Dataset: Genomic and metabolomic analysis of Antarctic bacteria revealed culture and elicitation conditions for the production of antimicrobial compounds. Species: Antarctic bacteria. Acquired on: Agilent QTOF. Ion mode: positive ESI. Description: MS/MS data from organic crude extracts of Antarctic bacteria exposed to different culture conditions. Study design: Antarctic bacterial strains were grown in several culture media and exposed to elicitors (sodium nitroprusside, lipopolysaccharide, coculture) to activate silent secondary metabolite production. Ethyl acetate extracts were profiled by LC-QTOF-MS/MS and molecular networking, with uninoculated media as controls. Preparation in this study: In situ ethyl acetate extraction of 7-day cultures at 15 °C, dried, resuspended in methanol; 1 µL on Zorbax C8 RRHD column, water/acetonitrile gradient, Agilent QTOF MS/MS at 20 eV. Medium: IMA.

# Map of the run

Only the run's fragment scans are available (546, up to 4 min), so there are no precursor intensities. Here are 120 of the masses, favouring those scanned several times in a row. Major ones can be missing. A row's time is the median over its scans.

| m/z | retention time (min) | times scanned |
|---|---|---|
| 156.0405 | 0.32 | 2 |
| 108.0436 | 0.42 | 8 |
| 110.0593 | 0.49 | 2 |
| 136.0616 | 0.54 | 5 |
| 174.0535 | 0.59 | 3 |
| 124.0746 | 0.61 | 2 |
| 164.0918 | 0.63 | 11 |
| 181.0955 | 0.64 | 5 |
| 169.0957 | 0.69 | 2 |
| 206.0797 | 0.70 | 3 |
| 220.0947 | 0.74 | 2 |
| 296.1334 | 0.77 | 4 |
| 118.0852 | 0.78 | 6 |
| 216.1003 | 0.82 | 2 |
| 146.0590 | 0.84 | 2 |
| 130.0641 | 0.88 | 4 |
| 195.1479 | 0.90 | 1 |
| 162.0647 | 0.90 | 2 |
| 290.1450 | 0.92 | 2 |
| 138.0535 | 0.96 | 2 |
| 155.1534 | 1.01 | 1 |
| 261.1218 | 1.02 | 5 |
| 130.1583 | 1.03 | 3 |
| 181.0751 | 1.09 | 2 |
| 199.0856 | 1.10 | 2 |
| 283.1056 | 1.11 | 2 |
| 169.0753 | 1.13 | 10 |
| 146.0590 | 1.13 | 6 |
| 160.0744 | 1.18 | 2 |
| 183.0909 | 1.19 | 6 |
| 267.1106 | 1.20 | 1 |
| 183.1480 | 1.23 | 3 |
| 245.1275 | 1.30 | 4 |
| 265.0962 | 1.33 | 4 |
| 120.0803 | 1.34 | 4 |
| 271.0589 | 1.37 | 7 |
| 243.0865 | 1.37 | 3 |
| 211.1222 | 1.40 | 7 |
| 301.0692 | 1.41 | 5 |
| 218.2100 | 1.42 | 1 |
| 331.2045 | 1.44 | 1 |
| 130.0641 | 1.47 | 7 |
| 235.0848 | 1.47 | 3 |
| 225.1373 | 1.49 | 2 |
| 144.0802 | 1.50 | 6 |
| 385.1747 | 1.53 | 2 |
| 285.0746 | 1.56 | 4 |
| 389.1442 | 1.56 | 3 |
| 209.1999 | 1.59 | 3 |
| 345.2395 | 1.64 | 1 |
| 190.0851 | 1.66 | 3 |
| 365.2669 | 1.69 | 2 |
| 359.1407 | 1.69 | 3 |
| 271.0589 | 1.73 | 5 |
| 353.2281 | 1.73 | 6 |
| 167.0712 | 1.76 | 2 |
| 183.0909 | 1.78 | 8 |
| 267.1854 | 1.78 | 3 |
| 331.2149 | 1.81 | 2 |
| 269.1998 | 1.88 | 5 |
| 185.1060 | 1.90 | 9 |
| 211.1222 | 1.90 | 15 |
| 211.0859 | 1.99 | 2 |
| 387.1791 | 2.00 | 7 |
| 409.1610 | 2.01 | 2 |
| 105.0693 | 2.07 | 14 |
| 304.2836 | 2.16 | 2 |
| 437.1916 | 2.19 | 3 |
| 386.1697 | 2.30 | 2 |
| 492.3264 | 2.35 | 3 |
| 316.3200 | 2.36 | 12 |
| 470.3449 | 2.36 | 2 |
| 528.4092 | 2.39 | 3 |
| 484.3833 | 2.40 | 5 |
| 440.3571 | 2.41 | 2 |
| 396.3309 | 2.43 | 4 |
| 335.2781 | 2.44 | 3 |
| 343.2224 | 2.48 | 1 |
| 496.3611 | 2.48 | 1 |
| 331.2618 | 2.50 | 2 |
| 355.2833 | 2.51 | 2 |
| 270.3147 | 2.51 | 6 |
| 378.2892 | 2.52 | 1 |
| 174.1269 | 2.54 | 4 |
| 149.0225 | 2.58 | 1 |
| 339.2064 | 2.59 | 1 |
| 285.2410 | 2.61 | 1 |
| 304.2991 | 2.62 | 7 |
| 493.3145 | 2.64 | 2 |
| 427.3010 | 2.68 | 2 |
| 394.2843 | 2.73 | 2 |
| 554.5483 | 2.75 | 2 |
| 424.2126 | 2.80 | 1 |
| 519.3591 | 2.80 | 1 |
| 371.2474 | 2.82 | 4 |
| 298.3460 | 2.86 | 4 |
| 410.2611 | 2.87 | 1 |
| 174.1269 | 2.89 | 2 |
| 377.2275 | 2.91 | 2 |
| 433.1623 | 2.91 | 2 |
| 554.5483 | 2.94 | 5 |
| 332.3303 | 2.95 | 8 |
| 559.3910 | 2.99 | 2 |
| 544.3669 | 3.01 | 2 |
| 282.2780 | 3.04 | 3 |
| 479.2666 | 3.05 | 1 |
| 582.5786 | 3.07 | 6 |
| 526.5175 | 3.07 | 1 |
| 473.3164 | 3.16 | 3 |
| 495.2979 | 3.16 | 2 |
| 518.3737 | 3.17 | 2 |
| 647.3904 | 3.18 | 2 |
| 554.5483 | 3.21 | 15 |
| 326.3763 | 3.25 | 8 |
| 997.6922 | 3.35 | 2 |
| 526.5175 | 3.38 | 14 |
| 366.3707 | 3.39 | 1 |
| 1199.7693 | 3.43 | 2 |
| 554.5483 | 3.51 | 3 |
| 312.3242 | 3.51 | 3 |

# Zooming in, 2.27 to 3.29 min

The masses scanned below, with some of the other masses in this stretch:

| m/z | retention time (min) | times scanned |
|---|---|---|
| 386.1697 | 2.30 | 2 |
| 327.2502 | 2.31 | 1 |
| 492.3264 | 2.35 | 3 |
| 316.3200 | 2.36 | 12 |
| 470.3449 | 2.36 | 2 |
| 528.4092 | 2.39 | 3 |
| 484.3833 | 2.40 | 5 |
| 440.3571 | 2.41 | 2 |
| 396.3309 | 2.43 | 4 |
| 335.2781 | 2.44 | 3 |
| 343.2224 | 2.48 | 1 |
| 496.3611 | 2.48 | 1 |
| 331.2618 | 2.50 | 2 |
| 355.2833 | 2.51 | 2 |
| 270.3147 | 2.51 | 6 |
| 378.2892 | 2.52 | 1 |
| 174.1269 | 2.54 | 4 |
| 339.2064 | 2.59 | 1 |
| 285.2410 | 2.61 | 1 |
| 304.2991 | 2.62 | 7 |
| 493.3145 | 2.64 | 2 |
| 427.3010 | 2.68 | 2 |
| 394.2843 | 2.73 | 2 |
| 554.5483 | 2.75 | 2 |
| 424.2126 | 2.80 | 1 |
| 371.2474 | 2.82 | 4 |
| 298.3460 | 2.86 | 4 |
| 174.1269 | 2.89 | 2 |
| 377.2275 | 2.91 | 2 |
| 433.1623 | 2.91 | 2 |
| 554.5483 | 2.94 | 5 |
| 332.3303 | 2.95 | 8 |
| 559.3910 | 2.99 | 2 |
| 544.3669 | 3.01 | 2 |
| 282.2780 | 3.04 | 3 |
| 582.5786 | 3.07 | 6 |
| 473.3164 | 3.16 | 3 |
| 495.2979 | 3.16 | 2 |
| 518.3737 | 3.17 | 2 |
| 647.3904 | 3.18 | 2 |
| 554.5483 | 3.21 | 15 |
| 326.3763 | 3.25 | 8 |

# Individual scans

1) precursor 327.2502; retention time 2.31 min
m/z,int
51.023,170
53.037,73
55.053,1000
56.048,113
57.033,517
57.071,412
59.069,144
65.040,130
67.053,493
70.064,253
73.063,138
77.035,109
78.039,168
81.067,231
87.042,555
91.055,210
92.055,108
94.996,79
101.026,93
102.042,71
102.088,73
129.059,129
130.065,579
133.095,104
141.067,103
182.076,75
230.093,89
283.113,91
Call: By mass alone: 70.064 C4H8N+, 65.040 C5H5+, 57.071 C4H9+, 57.033 C3H5O+, 56.048 C3H6N+, 55.053 C4H7+. Possible markers: 70.064 (proline immonium). Formula: undetermined. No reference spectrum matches.

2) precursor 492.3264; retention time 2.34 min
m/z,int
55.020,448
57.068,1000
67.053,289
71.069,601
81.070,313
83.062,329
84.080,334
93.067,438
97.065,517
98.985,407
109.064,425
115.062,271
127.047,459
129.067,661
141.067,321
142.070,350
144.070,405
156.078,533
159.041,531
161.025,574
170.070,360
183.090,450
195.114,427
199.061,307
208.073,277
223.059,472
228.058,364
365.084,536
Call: By mass alone: 84.080 C5H10N+, 81.070 C6H9+, 57.068 C4H9+. Possible markers: 84.080 (lysine or pipecolate immonium). Formula: undetermined. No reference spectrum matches.

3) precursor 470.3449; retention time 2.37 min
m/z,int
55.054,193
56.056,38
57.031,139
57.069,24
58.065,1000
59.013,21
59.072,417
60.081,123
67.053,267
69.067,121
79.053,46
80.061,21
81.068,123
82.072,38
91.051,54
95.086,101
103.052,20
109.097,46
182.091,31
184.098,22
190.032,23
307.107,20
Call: Ion formula probably C26H48NO6+. This ion alone may not settle the call.
Annotated peaks: m/z 55.054 C4H7+; m/z 58.065 C3H8N+; m/z 60.081 C3H10N+; m/z 67.053 C5H7+; m/z 79.053 C6H7+; m/z 81.068 C6H9+; m/z 95.086 C7H11+

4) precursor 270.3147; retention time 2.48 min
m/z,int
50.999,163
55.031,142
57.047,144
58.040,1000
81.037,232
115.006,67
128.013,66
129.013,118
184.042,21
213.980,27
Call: Composition C18H40N+; not identified further. A better scan would help confirm this. Much of the strong signal is not assigned to this ion.

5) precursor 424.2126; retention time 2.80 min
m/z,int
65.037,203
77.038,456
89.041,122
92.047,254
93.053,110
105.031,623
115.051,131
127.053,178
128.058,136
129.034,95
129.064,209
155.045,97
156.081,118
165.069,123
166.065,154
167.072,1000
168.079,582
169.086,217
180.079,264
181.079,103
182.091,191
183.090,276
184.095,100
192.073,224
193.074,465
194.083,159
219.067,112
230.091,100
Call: Formula: undetermined. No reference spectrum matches.

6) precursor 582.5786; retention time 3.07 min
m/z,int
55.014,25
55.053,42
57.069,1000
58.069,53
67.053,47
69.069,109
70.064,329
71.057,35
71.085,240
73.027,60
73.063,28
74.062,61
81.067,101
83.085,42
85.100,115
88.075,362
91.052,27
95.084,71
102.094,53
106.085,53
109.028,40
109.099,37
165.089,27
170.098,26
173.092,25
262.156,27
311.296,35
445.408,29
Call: Formula candidates: C37H76NO3+ 0.79. If right, neutral C37H75NO3, [M+H]+. Under C37H76NO3+: fragment formulas: 106.085 C4H12NO2+, 95.084 C7H11+, 88.075 C4H10NO+, 85.100 C6H13+, 83.085 C6H11+, 73.027 C3H5O2+, 71.085 C5H11+, 70.064 C4H8N+, 69.069 C5H9+, 67.053 C5H7+, 57.069 C4H9+, 55.053 C4H7+. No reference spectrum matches.

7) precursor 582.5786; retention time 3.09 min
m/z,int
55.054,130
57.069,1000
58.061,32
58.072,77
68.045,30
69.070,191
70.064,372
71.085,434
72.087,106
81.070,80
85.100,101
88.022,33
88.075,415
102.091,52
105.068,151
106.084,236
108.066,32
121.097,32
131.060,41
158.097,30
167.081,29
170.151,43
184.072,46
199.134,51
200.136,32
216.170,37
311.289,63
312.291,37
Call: Formula candidates: C37H76NO3+ 0.75. If right, neutral C37H75NO3, [M+H]+. Under C37H76NO3+: assigned ions: 199.134 C11H19O3+, 105.068 C8H9+, 102.091 C5H12NO+, 88.075 C4H10NO+, 85.100 C6H13+, 81.070 C6H9+, 71.085 C5H11+, 70.064 C4H8N+, 69.070 C5H9+, 57.069 C4H9+, 55.054 C4H7+. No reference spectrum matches.

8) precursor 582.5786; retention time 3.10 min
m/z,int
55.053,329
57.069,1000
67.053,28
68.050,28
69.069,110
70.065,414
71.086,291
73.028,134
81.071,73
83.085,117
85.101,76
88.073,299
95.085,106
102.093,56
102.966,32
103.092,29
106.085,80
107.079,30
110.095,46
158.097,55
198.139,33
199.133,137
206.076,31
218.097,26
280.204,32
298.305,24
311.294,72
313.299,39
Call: Formula candidates: C37H76NO3+ 0.73. If right, neutral C37H75NO3, [M+H]+. Under C37H76NO3+: assigned product ions: 311.294 C20H39O2+, 199.133 C11H19O3+, 110.095 C7H12N+, 106.085 C4H12NO2+, 95.085 C7H11+, 85.101 C6H13+, 83.085 C6H11+, 81.071 C6H9+, 73.028 C3H5O2+, 71.086 C5H11+, 70.065 C4H8N+, 69.069 C5H9+, 57.069 C4H9+, 55.053 C4H7+. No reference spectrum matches.

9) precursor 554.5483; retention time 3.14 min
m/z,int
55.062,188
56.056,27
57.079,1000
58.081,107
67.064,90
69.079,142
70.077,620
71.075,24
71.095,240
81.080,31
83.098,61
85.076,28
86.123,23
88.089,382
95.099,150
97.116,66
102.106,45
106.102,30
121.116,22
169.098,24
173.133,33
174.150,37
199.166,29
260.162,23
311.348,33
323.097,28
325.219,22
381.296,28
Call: Ion formula probably C35H72NO3+. A better scan would help confirm this. Much of the strong signal is not assigned to this ion.

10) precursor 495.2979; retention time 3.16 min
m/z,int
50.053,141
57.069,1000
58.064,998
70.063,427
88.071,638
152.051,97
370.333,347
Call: By mass alone: 70.063 C4H8N+, 58.064 C3H8N+, 57.069 C4H9+. Possible markers: 70.063 (proline immonium). Formula: undetermined. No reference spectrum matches.

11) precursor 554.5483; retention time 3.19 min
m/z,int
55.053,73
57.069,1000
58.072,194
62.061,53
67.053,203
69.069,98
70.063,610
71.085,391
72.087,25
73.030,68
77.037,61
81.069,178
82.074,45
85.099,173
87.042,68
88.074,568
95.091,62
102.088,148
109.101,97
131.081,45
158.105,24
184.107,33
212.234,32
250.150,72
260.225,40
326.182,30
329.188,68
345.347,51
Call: Ion formula probably C35H72NO3+.
Annotated peaks: m/z 55.053 C4H7+; m/z 57.069 C4H9+; m/z 67.053 C5H7+; m/z 69.069 C5H9+; m/z 71.085 C5H11+; m/z 77.037 C6H5+; m/z 81.069 C6H9+; m/z 87.042 C4H7O2+; m/z 109.101 C8H13+

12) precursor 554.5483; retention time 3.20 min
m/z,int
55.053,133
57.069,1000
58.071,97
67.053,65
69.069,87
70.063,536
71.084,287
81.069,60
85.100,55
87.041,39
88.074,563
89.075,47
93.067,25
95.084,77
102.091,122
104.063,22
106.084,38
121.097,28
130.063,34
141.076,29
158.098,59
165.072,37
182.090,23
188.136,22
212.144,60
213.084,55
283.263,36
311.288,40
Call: Ion formula probably C35H72NO3+.
Annotated peaks: m/z 55.053 C4H7+; m/z 57.069 C4H9+; m/z 67.053 C5H7+; m/z 69.069 C5H9+; m/z 71.084 C5H11+; m/z 81.069 C6H9+; m/z 85.100 C6H13+; m/z 95.084 C7H11+

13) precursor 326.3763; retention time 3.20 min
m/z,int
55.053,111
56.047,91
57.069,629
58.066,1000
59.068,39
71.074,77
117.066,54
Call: C22H48N+; most likely C22H48N as [M]+. No structure assigned. Class: Organonitrogen compounds.
Annotated peaks: m/z 55.053 C4H7+; m/z 57.069 C4H9+; m/z 58.066 C3H8N+

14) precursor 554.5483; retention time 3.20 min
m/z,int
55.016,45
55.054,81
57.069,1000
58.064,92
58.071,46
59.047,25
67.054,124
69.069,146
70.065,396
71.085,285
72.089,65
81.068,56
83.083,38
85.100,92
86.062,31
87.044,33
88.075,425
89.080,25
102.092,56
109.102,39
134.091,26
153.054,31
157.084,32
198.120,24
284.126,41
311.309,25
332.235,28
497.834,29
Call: Ion formula probably C35H72NO3+.
Annotated peaks: m/z 55.016 C3H3O+; m/z 55.054 C4H7+; m/z 57.069 C4H9+; m/z 67.054 C5H7+; m/z 69.069 C5H9+; m/z 71.085 C5H11+; m/z 81.068 C6H9+; m/z 85.100 C6H13+

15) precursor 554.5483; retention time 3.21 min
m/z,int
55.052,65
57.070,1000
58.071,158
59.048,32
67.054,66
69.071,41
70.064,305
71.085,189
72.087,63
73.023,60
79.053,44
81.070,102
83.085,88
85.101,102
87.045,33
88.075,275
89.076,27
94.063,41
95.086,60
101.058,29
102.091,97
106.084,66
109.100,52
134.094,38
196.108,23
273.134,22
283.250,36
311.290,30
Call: Ion formula probably C35H72NO3+.
Annotated peaks: m/z 55.052 C4H7+; m/z 57.070 C4H9+; m/z 67.054 C5H7+; m/z 69.071 C5H9+; m/z 71.085 C5H11+; m/z 79.053 C6H7+; m/z 81.070 C6H9+; m/z 83.085 C6H11+; m/z 85.101 C6H13+; m/z 95.086 C7H11+; m/z 109.100 C8H13+

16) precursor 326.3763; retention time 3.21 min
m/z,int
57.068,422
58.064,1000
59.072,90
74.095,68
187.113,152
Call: C22H48N+; most likely C22H48N as [M]+. No structure assigned. Class: Organonitrogen compounds.
Annotated peaks: m/z 58.064 C3H8N+; m/z 74.095 C4H12N+

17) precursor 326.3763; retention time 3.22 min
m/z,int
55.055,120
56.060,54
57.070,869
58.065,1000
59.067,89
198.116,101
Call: C22H48N+; most likely C22H48N as [M]+. No structure assigned. Class: Organonitrogen compounds.
Annotated peaks: m/z 55.055 C4H7+; m/z 57.070 C4H9+; m/z 58.065 C3H8N+

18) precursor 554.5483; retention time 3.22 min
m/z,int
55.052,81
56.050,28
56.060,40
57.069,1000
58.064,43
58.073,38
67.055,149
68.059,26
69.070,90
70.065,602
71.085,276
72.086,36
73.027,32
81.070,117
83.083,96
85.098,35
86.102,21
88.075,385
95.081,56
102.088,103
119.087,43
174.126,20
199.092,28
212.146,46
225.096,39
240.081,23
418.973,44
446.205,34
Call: Ion formula probably C35H72NO3+.
Annotated peaks: m/z 57.069 C4H9+; m/z 67.055 C5H7+; m/z 69.070 C5H9+; m/z 71.085 C5H11+; m/z 81.070 C6H9+

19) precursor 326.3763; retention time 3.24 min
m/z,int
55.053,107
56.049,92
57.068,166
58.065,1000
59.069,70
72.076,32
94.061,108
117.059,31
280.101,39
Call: C22H48N+; most likely C22H48N as [M]+. No structure assigned. Class: Organonitrogen compounds.
Candidates for C22H48N [M]+, with the chance of each: Didecyl-dimethylammonium, CCCCCCCCCC[N+](C)(C)CCCCCCCCCC (0.24); not listed (0.76)
Annotated peaks: m/z 55.053 C4H7+; m/z 57.068 C4H9+; m/z 58.065 C3H8N+

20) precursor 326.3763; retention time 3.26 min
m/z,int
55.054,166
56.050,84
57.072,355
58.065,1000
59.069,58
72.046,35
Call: C22H48N+; most likely C22H48N as [M]+. No structure assigned. Class: Organonitrogen compounds.
Candidates for C22H48N [M]+, with the chance of each: Didecyl-dimethylammonium, CCCCCCCCCC[N+](C)(C)CCCCCCCCCC (0.24); not listed (0.76)
Annotated peaks: m/z 55.054 C4H7+; m/z 58.065 C3H8N+

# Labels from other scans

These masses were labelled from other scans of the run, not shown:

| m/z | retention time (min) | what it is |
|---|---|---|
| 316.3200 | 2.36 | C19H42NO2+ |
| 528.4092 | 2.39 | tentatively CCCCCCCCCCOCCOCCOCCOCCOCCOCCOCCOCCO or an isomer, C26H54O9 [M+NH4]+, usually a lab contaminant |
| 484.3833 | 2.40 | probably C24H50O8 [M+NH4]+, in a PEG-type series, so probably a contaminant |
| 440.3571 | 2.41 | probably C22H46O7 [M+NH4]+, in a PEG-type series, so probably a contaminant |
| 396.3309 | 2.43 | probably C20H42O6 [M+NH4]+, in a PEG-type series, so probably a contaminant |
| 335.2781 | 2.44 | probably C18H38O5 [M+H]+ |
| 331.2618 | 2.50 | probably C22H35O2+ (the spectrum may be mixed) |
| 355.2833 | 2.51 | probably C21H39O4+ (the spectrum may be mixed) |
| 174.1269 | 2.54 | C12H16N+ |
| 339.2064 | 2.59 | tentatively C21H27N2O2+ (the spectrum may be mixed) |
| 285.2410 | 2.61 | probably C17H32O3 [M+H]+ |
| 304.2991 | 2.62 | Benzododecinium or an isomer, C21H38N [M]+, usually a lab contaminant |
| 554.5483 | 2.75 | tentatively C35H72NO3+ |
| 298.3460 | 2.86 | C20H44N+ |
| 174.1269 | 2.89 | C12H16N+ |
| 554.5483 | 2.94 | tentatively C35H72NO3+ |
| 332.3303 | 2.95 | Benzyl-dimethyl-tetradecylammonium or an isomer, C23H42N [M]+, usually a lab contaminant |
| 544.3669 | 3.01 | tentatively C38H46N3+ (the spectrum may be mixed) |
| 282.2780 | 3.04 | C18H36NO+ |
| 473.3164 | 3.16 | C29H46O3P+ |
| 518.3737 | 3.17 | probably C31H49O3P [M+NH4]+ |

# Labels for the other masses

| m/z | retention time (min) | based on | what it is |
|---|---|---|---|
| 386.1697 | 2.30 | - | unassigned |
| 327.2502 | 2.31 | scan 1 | unassigned |
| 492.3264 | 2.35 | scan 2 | unassigned |
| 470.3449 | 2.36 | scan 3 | tentatively C26H48NO6+ |
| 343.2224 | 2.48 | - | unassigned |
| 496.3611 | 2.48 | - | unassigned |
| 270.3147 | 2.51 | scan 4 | probably C18H40N+ (the spectrum may be mixed) |
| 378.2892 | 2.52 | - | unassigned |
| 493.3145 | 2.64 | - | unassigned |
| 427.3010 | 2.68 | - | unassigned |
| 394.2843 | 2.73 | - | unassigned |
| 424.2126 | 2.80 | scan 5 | unassigned |
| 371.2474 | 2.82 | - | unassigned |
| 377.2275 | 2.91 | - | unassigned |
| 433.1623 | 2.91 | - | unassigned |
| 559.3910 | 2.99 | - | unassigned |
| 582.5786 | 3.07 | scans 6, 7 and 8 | unassigned |
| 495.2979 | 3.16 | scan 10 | unassigned |
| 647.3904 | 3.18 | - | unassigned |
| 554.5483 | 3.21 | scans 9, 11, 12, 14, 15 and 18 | tentatively C35H72NO3+ (the spectrum may be mixed) |
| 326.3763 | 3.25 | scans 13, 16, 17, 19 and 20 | probably C22H48N [M]+ |